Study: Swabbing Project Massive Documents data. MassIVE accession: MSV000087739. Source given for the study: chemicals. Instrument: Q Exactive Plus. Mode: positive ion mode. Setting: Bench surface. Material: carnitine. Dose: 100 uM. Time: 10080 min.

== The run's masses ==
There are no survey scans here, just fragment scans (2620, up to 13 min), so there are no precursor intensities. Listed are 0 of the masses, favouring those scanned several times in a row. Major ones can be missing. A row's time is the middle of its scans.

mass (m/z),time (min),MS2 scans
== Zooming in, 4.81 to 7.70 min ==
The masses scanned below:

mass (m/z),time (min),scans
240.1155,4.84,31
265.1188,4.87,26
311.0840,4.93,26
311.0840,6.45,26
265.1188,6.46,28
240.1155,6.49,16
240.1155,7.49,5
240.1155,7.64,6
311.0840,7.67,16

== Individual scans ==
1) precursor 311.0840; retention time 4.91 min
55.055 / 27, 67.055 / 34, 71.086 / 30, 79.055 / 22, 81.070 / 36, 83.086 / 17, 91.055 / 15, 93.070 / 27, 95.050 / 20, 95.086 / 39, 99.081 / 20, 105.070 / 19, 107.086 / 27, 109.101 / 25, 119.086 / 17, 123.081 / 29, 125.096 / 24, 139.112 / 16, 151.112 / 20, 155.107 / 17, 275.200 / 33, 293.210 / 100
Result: Small ions: 119.086 C9H11+, 109.101 C8H13+, 107.086 C8H11+, 105.070 C8H9+, 95.086 C7H11+, 93.070 C7H9+, 91.055 C7H7+, 83.086 C6H11+, 81.070 C6H9+, 79.055 C6H7+, 71.086 C5H11+, 67.055 C5H7+, 55.055 C4H7+.

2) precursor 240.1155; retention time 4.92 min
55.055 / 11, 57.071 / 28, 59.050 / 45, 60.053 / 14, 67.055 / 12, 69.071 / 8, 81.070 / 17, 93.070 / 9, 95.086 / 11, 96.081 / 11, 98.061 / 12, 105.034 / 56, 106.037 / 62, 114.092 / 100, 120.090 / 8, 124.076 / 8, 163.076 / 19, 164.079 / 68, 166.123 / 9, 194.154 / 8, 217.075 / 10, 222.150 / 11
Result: Tentative composition C13H19ClNO+. A better scan would help confirm this.
Peak assignments: 55.055 C4H7+; 57.071 C4H9+; 59.050 C3H7O+; 67.055 C5H7+; 69.071 C5H9+; 81.070 C6H9+; 93.070 C7H9+; 95.086 C7H11+; 96.081 C6H10N+; 98.061 C5H8NO+; 105.034 C7H5O+; 114.092 C6H12NO+; 124.076 C7H10NO+; 166.123 C10H16NO+

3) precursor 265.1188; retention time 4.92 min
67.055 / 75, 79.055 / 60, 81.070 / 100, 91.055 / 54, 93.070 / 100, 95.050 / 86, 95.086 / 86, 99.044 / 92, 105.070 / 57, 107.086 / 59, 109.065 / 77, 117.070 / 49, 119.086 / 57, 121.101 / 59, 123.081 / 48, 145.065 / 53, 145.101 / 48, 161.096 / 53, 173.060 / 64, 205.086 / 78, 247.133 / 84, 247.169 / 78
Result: Likely formula C13H16N2O4 ([M+H]+, ion C13H17N2O4+). A better scan would help confirm this.
Peak assignments: 67.055 C5H7+; 79.055 C6H7+; 81.070 C6H9+; 91.055 C7H7+; 93.070 C7H9+; 95.050 C6H7O+; 95.086 C7H11+; 99.044 C5H7O2+; 105.070 C8H9+; 107.086 C8H11+; 109.065 C7H9O+; 117.070 C9H9+; 119.086 C9H11+; 123.081 C8H11O+; 145.065 C10H9O+; 145.101 C11H13+; 161.096 C11H13O+; 173.060 C11H9O2+; 205.086 C12H13O3+

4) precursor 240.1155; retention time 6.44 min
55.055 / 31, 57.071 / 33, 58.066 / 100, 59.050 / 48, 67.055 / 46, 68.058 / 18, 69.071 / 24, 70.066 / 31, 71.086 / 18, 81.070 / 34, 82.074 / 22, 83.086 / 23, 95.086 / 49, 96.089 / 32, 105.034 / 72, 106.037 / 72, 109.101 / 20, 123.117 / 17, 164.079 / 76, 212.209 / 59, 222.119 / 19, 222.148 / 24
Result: Likely formula C13H18ClNO ([M+H]+, ion C13H19ClNO+). A better scan would help confirm this.
Peak assignments: 55.055 C4H7+; 57.071 C4H9+; 58.066 C3H8N+; 59.050 C3H7O+; 67.055 C5H7+; 69.071 C5H9+; 70.066 C4H8N+; 71.086 C5H11+; 81.070 C6H9+; 83.086 C6H11+; 95.086 C7H11+; 105.034 C7H5O+; 109.101 C8H13+; 123.117 C9H15+
Possible structures for C13H18ClNO [M+H]+ (probability): N-(6-chlorohexyl)benzamide, O=C(NCCCCCCCl)c1ccccc1: 24%; N-butyl-N-(2-chloroethyl)benzamide, CCCCN(CCCl)C(=O)c1ccccc1: 7%; none of these: 69%

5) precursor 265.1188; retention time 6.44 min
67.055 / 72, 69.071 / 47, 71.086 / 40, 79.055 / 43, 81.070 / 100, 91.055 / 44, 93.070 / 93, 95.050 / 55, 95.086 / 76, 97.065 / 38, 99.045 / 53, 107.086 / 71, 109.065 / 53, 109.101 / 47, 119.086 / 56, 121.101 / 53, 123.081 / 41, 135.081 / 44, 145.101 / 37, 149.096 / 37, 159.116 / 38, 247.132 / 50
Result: The ion is C13H17N2O4+. A better scan would help confirm this.
Peak assignments: 67.055 C5H7+; 69.071 C5H9+; 71.086 C5H11+; 79.055 C6H7+; 81.070 C6H9+; 91.055 C7H7+; 93.070 C7H9+; 95.050 C6H7O+; 95.086 C7H11+; 97.065 C6H9O+; 99.045 C5H7O2+; 107.086 C8H11+; 109.065 C7H9O+; 109.101 C8H13+; 119.086 C9H11+; 123.081 C8H11O+; 135.081 C9H11O+; 145.101 C11H13+; 149.096 C10H13O+; 159.116 C12H15+

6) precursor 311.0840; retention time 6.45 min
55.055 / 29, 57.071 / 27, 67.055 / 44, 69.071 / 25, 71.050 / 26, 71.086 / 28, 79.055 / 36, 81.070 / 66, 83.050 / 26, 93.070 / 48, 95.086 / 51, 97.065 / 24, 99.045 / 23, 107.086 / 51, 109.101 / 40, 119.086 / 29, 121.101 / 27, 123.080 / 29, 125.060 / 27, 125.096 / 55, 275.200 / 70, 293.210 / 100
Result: Small ions: 119.086 C9H11+, 109.101 C8H13+, 107.086 C8H11+, 95.086 C7H11+, 93.070 C7H9+, 81.070 C6H9+, 79.055 C6H7+, 71.086 C5H11+, 71.050 C4H7O+, 69.071 C5H9+, 67.055 C5H7+, 57.071 C4H9+, 55.055 C4H7+.

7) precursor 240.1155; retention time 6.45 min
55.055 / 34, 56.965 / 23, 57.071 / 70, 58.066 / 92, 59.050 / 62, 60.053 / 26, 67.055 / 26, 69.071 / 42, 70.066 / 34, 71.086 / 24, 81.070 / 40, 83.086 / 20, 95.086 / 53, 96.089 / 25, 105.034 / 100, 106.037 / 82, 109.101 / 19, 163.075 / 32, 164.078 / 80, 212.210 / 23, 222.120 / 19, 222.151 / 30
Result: Likely formula C13H18ClNO ([M+H]+, ion C13H19ClNO+). A better scan would help confirm this.
Peak assignments: 55.055 C4H7+; 57.071 C4H9+; 58.066 C3H8N+; 59.050 C3H7O+; 67.055 C5H7+; 69.071 C5H9+; 70.066 C4H8N+; 71.086 C5H11+; 81.070 C6H9+; 83.086 C6H11+; 95.086 C7H11+; 105.034 C7H5O+; 109.101 C8H13+
Possible structures for C13H18ClNO [M+H]+ (probability): N-(6-chlorohexyl)benzamide, O=C(NCCCCCCCl)c1ccccc1: 24%; N-butyl-N-(2-chloroethyl)benzamide, CCCCN(CCCl)C(=O)c1ccccc1: 7%; none of these: 69%

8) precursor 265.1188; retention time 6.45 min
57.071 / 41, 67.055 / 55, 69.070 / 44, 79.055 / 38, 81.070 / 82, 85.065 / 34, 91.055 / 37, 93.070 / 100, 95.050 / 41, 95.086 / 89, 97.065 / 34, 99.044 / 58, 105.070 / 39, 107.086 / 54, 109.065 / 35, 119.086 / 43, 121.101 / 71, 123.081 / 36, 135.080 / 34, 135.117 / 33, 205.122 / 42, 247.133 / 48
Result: The ion is C13H17N2O4+. A better scan would help confirm this.
Peak assignments: 57.071 C4H9+; 67.055 C5H7+; 69.070 C5H9+; 79.055 C6H7+; 81.070 C6H9+; 85.065 C5H9O+; 91.055 C7H7+; 93.070 C7H9+; 95.050 C6H7O+; 95.086 C7H11+; 97.065 C6H9O+; 99.044 C5H7O2+; 105.070 C8H9+; 107.086 C8H11+; 109.065 C7H9O+; 119.086 C9H11+; 123.081 C8H11O+; 135.080 C9H11O+; 135.117 C10H15+

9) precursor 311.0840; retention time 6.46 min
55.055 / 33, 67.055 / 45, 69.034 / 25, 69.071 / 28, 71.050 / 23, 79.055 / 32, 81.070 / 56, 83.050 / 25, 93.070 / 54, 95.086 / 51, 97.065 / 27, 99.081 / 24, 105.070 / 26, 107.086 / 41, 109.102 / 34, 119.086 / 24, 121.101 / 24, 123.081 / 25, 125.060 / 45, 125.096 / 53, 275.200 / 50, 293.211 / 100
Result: Small ions: 119.086 C9H11+, 109.102 C8H13+, 107.086 C8H11+, 105.070 C8H9+, 95.086 C7H11+, 93.070 C7H9+, 81.070 C6H9+, 79.055 C6H7+, 71.050 C4H7O+, 69.071 C5H9+, 69.034 C4H5O+, 67.055 C5H7+, 55.055 C4H7+.

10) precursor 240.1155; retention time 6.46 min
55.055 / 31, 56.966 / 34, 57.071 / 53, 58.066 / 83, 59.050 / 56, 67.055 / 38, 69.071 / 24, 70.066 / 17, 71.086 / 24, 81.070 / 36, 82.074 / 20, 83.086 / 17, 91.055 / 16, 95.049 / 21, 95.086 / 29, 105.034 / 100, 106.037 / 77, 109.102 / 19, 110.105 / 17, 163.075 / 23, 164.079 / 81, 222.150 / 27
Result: Likely formula C13H18ClNO ([M+H]+, ion C13H19ClNO+). A better scan would help confirm this.
Peak assignments: 55.055 C4H7+; 57.071 C4H9+; 58.066 C3H8N+; 59.050 C3H7O+; 67.055 C5H7+; 69.071 C5H9+; 70.066 C4H8N+; 71.086 C5H11+; 81.070 C6H9+; 83.086 C6H11+; 91.055 C7H7+; 95.049 C6H7O+; 95.086 C7H11+; 105.034 C7H5O+; 109.102 C8H13+
Possible structures for C13H18ClNO [M+H]+ (probability): N-(6-chlorohexyl)benzamide, O=C(NCCCCCCCl)c1ccccc1: 24%; N-butyl-N-(2-chloroethyl)benzamide, CCCCN(CCCl)C(=O)c1ccccc1: 7%; none of these: 69%

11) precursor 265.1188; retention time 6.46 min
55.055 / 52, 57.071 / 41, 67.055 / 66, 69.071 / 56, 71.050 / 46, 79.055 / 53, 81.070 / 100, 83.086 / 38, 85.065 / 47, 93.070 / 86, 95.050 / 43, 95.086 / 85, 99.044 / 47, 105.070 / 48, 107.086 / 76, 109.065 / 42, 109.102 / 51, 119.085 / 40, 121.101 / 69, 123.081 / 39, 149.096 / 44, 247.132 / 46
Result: The ion is C13H17N2O4+. A better scan would help confirm this.
Peak assignments: 55.055 C4H7+; 57.071 C4H9+; 67.055 C5H7+; 69.071 C5H9+; 71.050 C4H7O+; 79.055 C6H7+; 81.070 C6H9+; 83.086 C6H11+; 85.065 C5H9O+; 93.070 C7H9+; 95.050 C6H7O+; 95.086 C7H11+; 99.044 C5H7O2+; 105.070 C8H9+; 107.086 C8H11+; 109.065 C7H9O+; 109.102 C8H13+; 119.085 C9H11+; 123.081 C8H11O+; 149.096 C10H13O+

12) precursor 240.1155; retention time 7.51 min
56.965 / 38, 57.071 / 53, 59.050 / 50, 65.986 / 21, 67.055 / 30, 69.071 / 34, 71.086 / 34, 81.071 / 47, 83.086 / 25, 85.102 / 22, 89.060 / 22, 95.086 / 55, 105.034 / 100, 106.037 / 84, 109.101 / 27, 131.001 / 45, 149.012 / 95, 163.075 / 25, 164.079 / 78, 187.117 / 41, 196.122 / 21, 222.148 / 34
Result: Tentative composition C13H19ClNO+. A better scan would help confirm this.
Peak assignments: 57.071 C4H9+; 59.050 C3H7O+; 67.055 C5H7+; 69.071 C5H9+; 71.086 C5H11+; 81.071 C6H9+; 83.086 C6H11+; 85.102 C6H13+; 95.086 C7H11+; 105.034 C7H5O+; 109.101 C8H13+

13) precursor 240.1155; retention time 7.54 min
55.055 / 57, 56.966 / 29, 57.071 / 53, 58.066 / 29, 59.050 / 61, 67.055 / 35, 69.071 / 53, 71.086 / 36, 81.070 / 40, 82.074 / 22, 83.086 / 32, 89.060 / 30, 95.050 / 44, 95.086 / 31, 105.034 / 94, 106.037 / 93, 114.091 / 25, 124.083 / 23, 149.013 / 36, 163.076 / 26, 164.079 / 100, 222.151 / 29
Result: Tentative composition C13H19ClNO+.
Peak assignments: 55.055 C4H7+; 57.071 C4H9+; 58.066 C3H8N+; 59.050 C3H7O+; 67.055 C5H7+; 69.071 C5H9+; 71.086 C5H11+; 81.070 C6H9+; 83.086 C6H11+; 95.050 C6H7O+; 95.086 C7H11+; 105.034 C7H5O+; 114.091 C6H12NO+
Possible structures for C13H18ClNO [M+H]+ (probability): N-(6-chlorohexyl)benzamide, O=C(NCCCCCCCl)c1ccccc1: 21%; none of these: 79%

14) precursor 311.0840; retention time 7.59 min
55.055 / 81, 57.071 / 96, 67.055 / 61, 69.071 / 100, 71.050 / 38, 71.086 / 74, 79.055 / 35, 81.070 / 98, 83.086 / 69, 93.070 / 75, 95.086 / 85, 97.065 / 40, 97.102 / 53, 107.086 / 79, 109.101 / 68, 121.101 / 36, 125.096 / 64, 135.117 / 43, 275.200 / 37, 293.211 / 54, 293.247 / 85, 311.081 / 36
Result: [M+H]+ of C12H14N4O4S; a weak lead is Sulfadimethoxine, COc1cc(NS(=O)(=O)c2ccc(N)cc2)nc(OC)n1 or something close to it. A better scan would help confirm this.
Peak assignments: 55.055 C4H7+; 57.071 C4H9+; 67.055 C5H7+; 69.071 C5H9+; 71.050 C4H7O+; 71.086 C5H11+; 79.055 C6H7+; 81.070 C6H9+; 83.086 C6H11+; 93.070 C7H9+; 95.086 C7H11+; 97.065 C6H9O+; 107.086 C8H11+; 109.101 C8H13+; 125.096 C8H13O+; 135.117 C10H15+; 311.081 precursor
Possible structures for C12H14N4O4S [M+H]+ (probability): Sulfadimethoxine, COc1cc(NS(=O)(=O)c2ccc(N)cc2)nc(OC)n1: 10%; none of these: 90%

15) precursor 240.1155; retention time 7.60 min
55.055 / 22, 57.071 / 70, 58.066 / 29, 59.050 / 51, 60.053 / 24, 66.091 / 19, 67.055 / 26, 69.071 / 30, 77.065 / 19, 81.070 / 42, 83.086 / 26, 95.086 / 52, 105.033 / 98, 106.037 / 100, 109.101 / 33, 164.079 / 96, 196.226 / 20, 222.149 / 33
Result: Tentative composition C13H19ClNO+. A better scan would help confirm this.
Peak assignments: 55.055 C4H7+; 57.071 C4H9+; 58.066 C3H8N+; 59.050 C3H7O+; 67.055 C5H7+; 69.071 C5H9+; 81.070 C6H9+; 83.086 C6H11+; 95.086 C7H11+; 105.033 C7H5O+; 109.101 C8H13+

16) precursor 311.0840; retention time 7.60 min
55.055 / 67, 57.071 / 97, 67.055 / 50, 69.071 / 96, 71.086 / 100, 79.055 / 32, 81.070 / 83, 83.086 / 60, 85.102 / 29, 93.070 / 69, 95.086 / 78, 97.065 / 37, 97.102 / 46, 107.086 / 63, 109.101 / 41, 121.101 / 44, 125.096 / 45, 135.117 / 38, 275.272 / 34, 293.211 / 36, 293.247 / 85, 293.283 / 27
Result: [M+H]+ of C12H14N4O4S; a weak lead is Sulfadimethoxine, COc1cc(NS(=O)(=O)c2ccc(N)cc2)nc(OC)n1 or something close to it. A better scan would help confirm this.
Peak assignments: 55.055 C4H7+; 57.071 C4H9+; 67.055 C5H7+; 69.071 C5H9+; 71.086 C5H11+; 79.055 C6H7+; 81.070 C6H9+; 83.086 C6H11+; 93.070 C7H9+; 95.086 C7H11+; 97.065 C6H9O+; 107.086 C8H11+; 109.101 C8H13+; 125.096 C8H13O+; 135.117 C10H15+
Possible structures for C12H14N4O4S [M+H]+ (probability): Sulfadimethoxine, COc1cc(NS(=O)(=O)c2ccc(N)cc2)nc(OC)n1: 10%; none of these: 90%

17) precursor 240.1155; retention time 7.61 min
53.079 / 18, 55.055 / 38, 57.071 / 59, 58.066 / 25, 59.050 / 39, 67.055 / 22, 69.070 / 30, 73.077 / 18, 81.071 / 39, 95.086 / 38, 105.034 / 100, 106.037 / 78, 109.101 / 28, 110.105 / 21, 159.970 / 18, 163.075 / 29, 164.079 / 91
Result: Tentative composition C13H19ClNO+. A better scan would help confirm this.
Peak assignments: 55.055 C4H7+; 57.071 C4H9+; 58.066 C3H8N+; 59.050 C3H7O+; 67.055 C5H7+; 69.070 C5H9+; 81.071 C6H9+; 95.086 C7H11+; 105.034 C7H5O+; 109.101 C8H13+

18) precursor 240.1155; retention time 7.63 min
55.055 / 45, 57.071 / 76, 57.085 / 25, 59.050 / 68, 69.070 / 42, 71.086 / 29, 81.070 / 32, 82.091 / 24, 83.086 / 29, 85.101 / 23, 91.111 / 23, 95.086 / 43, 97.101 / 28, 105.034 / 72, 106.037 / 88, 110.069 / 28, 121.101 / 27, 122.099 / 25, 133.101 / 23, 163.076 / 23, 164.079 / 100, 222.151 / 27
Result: Tentative composition C13H19ClNO+. A better scan would help confirm this.
Peak assignments: 55.055 C4H7+; 57.071 C4H9+; 59.050 C3H7O+; 69.070 C5H9+; 71.086 C5H11+; 81.070 C6H9+; 83.086 C6H11+; 85.101 C6H13+; 95.086 C7H11+; 97.101 C7H13+; 105.034 C7H5O+; 133.101 C10H13+

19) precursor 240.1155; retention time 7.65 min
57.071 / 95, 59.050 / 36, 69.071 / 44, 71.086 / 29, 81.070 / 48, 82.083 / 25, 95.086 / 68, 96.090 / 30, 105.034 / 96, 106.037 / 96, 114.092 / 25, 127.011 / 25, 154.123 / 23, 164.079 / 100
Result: Likely formula C13H18ClNO ([M+H]+, ion C13H19ClNO+).
Peak assignments: 57.071 C4H9+; 59.050 C3H7O+; 69.071 C5H9+; 71.086 C5H11+; 81.070 C6H9+; 95.086 C7H11+; 105.034 C7H5O+; 114.092 C6H12NO+; 154.123 C9H16NO+

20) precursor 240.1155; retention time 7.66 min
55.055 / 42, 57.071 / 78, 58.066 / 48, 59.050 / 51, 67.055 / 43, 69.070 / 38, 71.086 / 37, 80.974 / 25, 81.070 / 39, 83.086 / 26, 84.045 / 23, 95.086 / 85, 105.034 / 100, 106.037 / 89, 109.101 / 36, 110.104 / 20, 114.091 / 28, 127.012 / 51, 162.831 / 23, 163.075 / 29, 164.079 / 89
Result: Tentative composition C13H19ClNO+. A better scan would help confirm this.
Peak assignments: 55.055 C4H7+; 57.071 C4H9+; 58.066 C3H8N+; 59.050 C3H7O+; 67.055 C5H7+; 69.070 C5H9+; 71.086 C5H11+; 81.070 C6H9+; 83.086 C6H11+; 84.045 C4H6NO+; 95.086 C7H11+; 105.034 C7H5O+; 109.101 C8H13+; 114.091 C6H12NO+

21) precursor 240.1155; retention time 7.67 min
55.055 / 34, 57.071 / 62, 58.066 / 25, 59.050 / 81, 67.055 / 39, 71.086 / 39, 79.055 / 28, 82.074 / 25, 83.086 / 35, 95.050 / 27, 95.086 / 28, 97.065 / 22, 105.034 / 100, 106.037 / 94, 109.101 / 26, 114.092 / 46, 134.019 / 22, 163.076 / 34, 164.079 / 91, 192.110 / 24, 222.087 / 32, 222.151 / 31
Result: Tentative composition C13H19ClNO+. A better scan would help confirm this.
Peak assignments: 55.055 C4H7+; 57.071 C4H9+; 58.066 C3H8N+; 59.050 C3H7O+; 67.055 C5H7+; 71.086 C5H11+; 79.055 C6H7+; 83.086 C6H11+; 95.050 C6H7O+; 95.086 C7H11+; 97.065 C6H9O+; 105.034 C7H5O+; 109.101 C8H13+; 114.092 C6H12NO+

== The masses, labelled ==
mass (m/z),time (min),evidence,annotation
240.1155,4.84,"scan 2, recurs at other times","tentatively C13H19ClNO+ (perhaps background, or a peak's tail)"
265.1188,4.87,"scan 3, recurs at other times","probably C13H16N2O4 [M+H]+ (perhaps background, or a peak's tail)"
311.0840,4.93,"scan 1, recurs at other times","unlabelled (perhaps background, or a peak's tail)"
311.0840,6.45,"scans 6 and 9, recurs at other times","unlabelled (perhaps background, or a peak's tail)"
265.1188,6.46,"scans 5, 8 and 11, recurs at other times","probably C13H17N2O4+ (perhaps background, or a peak's tail)"
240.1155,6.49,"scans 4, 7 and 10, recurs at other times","probably C13H18ClNO [M+H]+ (perhaps background, or a peak's tail)"
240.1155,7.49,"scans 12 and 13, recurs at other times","tentatively C13H19ClNO+ (perhaps background, or a peak's tail)"
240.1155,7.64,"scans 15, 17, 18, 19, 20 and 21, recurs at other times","probably C13H18ClNO [M+H]+ (perhaps background, or a peak's tail)"
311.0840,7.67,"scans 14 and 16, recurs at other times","tentatively Sulfadimethoxine or an isomer, C12H14N4O4S [M+H]+, often an added standard (perhaps background, or a peak's tail)"